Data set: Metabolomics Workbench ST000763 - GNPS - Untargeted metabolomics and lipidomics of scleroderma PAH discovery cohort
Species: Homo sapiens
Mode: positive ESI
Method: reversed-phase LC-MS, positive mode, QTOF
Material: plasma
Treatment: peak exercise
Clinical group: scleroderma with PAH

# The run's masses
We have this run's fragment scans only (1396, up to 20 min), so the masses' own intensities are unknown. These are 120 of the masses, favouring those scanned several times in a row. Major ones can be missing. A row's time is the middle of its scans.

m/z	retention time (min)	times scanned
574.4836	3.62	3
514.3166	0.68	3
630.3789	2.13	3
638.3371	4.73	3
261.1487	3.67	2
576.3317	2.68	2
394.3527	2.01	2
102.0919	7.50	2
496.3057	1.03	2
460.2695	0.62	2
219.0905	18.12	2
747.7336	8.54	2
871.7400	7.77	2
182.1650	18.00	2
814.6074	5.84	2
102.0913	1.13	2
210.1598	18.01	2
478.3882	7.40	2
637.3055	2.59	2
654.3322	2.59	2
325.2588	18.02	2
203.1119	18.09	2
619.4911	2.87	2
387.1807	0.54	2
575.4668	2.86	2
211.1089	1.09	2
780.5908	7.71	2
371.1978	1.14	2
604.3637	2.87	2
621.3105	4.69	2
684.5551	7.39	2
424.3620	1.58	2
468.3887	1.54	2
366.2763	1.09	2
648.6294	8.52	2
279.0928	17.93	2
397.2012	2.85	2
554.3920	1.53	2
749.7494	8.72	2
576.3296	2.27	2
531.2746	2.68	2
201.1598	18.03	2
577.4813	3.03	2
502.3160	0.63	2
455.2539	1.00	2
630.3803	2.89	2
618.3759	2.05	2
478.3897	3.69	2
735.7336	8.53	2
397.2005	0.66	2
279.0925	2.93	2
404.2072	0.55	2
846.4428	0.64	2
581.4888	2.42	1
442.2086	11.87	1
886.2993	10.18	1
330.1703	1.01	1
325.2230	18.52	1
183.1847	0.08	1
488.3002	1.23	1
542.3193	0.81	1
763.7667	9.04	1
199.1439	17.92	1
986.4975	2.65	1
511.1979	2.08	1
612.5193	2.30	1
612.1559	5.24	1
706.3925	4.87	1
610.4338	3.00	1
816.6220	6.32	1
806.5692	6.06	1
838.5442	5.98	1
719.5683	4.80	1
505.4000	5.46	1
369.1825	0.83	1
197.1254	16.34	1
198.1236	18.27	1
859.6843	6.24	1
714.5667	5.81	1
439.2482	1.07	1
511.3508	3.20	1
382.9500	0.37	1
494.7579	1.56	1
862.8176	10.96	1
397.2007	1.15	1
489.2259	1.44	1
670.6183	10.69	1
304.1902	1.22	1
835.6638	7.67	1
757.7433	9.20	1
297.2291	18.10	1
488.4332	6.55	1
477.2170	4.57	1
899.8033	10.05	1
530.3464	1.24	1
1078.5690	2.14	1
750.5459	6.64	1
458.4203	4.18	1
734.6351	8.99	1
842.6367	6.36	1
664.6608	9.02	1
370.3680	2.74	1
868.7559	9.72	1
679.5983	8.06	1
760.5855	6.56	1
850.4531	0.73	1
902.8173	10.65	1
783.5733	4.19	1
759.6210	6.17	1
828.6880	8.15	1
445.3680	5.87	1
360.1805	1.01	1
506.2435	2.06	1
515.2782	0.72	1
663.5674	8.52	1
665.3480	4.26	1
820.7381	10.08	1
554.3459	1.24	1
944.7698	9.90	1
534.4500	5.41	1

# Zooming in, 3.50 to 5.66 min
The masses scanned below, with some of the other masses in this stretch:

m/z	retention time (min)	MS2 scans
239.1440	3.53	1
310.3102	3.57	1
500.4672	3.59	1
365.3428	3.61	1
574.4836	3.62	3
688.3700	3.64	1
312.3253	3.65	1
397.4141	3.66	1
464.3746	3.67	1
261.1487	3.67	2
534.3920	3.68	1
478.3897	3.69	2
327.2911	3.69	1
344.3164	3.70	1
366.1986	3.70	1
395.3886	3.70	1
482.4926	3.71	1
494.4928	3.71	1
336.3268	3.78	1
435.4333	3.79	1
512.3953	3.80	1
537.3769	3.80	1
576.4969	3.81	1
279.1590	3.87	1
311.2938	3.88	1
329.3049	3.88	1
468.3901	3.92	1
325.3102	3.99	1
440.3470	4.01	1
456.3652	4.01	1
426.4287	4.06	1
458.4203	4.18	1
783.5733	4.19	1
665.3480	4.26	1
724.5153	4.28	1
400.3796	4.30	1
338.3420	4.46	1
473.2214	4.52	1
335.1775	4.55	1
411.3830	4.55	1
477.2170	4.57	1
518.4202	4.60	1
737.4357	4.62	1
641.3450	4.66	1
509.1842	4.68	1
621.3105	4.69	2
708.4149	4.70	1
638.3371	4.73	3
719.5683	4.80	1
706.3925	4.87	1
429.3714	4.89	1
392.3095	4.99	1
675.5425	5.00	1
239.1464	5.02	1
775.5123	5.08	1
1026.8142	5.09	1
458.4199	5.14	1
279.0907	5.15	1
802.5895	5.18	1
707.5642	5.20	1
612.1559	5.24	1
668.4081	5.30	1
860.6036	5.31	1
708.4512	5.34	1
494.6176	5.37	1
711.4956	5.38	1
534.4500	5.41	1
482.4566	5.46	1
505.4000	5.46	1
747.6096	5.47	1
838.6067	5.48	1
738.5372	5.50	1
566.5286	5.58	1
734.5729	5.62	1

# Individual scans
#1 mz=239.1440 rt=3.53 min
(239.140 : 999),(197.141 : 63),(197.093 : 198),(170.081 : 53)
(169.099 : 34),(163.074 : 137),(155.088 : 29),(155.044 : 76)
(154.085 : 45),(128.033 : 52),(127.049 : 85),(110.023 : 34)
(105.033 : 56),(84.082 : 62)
Unassigned.

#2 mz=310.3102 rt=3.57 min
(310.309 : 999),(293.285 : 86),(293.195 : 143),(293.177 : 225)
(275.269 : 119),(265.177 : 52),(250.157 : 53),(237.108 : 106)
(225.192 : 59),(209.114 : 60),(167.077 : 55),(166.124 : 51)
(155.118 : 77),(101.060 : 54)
Ion formula probably C20H40NO+.

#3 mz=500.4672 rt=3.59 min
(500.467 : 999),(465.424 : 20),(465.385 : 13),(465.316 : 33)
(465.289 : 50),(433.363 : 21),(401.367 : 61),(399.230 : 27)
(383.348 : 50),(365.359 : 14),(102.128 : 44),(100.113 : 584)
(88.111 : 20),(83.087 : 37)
Formula candidates: C30H62NO4+ 0.52. Low-mass fragments fit 102.128 C6H16N+, 100.113 C6H14N+.

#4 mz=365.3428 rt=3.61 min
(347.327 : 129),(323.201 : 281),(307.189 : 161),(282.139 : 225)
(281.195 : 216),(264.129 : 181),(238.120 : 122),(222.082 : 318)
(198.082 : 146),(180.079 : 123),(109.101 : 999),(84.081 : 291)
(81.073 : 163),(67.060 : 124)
Low-mass fragments fit 109.101 C8H13+, 84.081 C5H10N+. Often a marker: 84.081 (lysine or pipecolate immonium); isomers are possible.

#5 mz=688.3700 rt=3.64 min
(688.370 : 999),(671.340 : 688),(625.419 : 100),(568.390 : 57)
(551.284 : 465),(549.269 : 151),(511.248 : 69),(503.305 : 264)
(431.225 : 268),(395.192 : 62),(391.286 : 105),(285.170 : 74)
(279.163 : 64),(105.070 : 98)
Formula candidates: C32H59NNaO11S+ 0.11. Low-mass fragments fit 105.070 C8H9+.

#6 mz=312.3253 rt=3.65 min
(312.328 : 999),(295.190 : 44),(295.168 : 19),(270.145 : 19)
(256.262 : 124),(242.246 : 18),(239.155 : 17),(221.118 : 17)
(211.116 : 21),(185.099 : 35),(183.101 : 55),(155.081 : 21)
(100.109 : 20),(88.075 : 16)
Ion formula probably C20H42NO+.

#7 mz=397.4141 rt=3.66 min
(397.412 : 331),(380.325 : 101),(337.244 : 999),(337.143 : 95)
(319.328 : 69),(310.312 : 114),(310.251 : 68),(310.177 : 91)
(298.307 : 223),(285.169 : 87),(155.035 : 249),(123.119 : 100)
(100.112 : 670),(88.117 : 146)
Composition C25H53N2O+; not identified further. A better scan would help confirm this.

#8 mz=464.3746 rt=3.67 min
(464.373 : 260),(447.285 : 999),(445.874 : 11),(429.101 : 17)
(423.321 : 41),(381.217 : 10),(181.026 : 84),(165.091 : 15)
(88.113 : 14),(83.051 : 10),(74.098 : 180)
Ion formula probably C28H50NO4+. A better scan would help confirm this. Much of the strong signal is not assigned to this ion.

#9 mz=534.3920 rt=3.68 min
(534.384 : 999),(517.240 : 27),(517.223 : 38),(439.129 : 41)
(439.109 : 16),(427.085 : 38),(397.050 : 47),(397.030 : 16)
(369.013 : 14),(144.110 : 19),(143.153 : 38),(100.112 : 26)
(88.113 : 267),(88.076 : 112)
Low-mass fragments fit 100.112 C6H14N+, 88.113 C5H14N+, 88.076 C4H10NO+.

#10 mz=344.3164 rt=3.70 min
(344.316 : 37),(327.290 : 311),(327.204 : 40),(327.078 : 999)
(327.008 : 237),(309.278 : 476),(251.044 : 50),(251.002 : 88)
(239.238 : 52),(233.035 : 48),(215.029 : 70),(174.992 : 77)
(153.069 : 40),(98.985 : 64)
Ion formula probably C20H42NO3+. Much of the strong signal is not assigned to this ion.

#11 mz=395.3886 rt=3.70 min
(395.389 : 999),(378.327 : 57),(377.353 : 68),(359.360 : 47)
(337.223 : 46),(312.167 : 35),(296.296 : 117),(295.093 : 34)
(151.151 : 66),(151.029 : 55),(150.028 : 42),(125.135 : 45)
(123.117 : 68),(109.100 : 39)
Ion formula probably C26H51O2+.

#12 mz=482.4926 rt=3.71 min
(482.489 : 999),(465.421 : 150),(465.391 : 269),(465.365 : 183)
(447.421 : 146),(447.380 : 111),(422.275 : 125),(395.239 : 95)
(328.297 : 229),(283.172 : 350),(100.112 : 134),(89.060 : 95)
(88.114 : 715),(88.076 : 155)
Low-mass fragments fit 100.112 C6H14N+, 89.060 C4H9O2+, 88.076 C4H10NO+.

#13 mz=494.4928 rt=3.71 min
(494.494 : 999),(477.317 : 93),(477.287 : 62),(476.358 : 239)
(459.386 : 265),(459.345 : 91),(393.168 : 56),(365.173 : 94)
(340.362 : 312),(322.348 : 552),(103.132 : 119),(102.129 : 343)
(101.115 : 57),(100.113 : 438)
Low-mass fragments fit 100.113 C6H14N+.

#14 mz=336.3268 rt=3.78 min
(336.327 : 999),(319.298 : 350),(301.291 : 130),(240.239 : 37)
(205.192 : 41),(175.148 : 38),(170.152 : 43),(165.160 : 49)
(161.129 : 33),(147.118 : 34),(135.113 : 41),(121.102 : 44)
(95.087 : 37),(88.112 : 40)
Ion formula probably C22H42NO+.
Assigned peaks:
  88.112: C5H14N+
  121.102: C9H13+
  147.118: C11H15+
  175.148: C13H19+
  301.291: C22H37+ (loss of H2O + NH3)
  319.298: C22H39O+ (loss of NH3)
  336.327: C22H42NO+ precursor

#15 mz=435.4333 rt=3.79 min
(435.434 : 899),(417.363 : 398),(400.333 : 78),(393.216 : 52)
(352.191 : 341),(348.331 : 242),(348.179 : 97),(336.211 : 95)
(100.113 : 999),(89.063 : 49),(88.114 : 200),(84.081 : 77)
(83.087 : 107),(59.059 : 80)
Ion formula probably C28H55N2O+. A better scan would help confirm this.

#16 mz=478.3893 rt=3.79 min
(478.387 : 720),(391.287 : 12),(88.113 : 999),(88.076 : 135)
Ion formula probably C29H52NO4+.

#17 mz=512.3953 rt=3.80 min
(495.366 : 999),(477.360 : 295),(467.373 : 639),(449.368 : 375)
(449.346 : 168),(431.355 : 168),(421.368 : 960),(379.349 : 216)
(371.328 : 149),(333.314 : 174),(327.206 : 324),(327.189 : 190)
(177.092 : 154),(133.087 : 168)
Neutral losses: H2O + NH3 to 477.360, CH3NO to 467.373.

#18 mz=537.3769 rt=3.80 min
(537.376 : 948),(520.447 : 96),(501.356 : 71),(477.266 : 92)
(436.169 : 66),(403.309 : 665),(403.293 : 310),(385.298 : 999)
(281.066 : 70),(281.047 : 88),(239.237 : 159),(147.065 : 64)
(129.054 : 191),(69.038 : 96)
No confident match or formula.

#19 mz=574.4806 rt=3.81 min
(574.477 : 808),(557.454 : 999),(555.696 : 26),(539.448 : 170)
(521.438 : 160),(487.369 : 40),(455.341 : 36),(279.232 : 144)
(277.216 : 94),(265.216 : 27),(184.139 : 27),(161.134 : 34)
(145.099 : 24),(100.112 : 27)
Formula candidates: C36H64NO4+ 0.71. Top candidate: [M+NH4]+ of C36H60O4. Assuming C36H64NO4+: assigned product ions: 557.454 C36H61O4+, 539.448 C36H59O3+, 521.438 C36H57O2+, 279.232 C18H31O2+, 277.216 C18H29O2+. Neutral losses: NH3 to 557.454.

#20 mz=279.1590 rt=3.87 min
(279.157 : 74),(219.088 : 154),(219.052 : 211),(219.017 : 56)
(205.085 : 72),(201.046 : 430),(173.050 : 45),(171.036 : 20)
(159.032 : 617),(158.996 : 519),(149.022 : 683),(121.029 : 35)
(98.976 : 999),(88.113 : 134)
Likely calcium adduct ion: CaC10H27N2O4+.

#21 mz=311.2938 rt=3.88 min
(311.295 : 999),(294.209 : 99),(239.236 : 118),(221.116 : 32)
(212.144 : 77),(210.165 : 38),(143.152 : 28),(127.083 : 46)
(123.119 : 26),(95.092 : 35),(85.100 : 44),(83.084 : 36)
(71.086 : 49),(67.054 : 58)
Low-mass fragments fit 71.086 C5H11+, 67.054 C5H7+.

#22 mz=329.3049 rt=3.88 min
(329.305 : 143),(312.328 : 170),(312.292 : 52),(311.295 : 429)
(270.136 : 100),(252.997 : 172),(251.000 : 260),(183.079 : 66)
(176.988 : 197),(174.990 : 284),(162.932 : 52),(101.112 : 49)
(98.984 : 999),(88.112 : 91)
Likely formula C20H40O3 ([M+H]+, ion C20H41O3+).

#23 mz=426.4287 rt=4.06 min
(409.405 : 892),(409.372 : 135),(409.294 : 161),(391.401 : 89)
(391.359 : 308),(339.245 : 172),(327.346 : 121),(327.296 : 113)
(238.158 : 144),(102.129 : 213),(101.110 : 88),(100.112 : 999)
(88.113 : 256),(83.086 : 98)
Low-mass fragments fit 102.129 C6H16N+, 100.112 C6H14N+, 88.113 C5H14N+, 83.086 C6H11+.

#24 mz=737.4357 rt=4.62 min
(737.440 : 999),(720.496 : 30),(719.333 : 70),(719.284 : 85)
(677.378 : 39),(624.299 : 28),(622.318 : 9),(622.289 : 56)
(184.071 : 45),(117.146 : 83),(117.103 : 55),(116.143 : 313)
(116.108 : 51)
Low-mass fragments fit 117.103 C5H13N2O+, 116.143 C7H18N+, 116.108 C6H14NO+.

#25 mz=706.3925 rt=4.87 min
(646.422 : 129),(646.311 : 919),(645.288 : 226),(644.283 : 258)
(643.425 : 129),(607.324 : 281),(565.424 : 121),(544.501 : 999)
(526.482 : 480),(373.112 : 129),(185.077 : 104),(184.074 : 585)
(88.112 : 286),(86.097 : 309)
Low-mass fragments fit 88.112 C5H14N+, 86.097 C5H12N+.

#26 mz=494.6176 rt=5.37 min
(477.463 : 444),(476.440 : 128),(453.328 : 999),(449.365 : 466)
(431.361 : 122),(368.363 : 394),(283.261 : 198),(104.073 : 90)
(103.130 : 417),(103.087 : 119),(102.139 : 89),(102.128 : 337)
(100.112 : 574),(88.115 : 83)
Low-mass fragments fit 103.087 C4H11N2O+, 102.128 C6H16N+, 100.112 C6H14N+.

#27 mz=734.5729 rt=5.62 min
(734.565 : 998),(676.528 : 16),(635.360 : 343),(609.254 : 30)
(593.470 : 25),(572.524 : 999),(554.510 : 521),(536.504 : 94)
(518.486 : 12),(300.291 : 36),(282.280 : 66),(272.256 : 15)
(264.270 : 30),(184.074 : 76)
Neutral losses: C6H10O5 to 572.524, C6H12O6 to 554.510.

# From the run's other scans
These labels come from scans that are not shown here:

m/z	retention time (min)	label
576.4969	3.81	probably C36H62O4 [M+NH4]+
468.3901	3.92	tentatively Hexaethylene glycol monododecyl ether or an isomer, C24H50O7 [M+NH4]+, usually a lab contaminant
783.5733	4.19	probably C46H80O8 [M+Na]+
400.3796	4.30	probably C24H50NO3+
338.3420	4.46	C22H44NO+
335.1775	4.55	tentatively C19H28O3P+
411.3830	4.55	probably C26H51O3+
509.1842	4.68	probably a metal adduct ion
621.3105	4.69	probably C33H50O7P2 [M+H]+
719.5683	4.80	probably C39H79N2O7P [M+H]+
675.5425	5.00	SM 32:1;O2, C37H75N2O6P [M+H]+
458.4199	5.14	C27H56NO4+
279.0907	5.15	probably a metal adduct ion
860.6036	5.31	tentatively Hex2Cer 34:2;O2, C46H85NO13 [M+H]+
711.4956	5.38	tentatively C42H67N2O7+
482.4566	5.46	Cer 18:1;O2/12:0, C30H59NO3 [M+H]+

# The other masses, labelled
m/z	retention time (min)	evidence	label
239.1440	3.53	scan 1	unknown
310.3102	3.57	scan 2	tentatively C20H40NO+
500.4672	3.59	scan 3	unknown
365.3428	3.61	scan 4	unknown
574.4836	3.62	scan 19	unknown
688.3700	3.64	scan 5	unknown
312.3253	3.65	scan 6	tentatively C20H42NO+
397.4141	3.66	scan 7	probably C25H53N2O+
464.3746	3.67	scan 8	tentatively C28H50NO4+ (the spectrum may be mixed)
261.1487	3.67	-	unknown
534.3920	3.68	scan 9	unknown
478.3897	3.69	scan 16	tentatively C29H52NO4+
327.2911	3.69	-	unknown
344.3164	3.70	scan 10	tentatively C20H42NO3+ (the spectrum may be mixed)
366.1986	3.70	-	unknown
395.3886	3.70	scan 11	tentatively C26H51O2+
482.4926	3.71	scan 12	unknown
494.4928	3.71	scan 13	unknown
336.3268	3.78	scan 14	tentatively C22H42NO+
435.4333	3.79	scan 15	tentatively C28H55N2O+
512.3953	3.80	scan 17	unknown
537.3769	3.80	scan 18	unknown
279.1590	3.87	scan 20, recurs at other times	probably a calcium adduct ion (perhaps background, or a peak's tail)
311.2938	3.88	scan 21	unknown
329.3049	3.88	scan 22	probably C20H40O3 [M+H]+
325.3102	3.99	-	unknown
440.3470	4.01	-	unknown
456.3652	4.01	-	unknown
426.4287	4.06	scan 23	unknown
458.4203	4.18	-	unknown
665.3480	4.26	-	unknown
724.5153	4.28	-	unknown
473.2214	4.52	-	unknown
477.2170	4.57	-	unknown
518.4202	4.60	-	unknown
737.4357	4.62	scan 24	unknown
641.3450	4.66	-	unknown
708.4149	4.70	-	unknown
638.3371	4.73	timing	probably [M+NH4]+ of the molecule that gives 621.3105 (C33H50O7P2)
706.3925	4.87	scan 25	unknown
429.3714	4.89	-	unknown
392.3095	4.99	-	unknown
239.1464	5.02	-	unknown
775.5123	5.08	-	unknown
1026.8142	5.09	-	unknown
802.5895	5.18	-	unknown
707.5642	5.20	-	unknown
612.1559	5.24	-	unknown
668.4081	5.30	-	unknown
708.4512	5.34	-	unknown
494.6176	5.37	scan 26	unknown
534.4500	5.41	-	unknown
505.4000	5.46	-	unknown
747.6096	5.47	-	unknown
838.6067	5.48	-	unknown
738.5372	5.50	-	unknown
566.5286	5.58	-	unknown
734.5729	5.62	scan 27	unknown

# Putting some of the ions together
- At 4.69 min, 2 masses probably come from one molecule, C33H50O7P2: 621.3105 [M+H]+ and 638.3371 [M+NH4]+.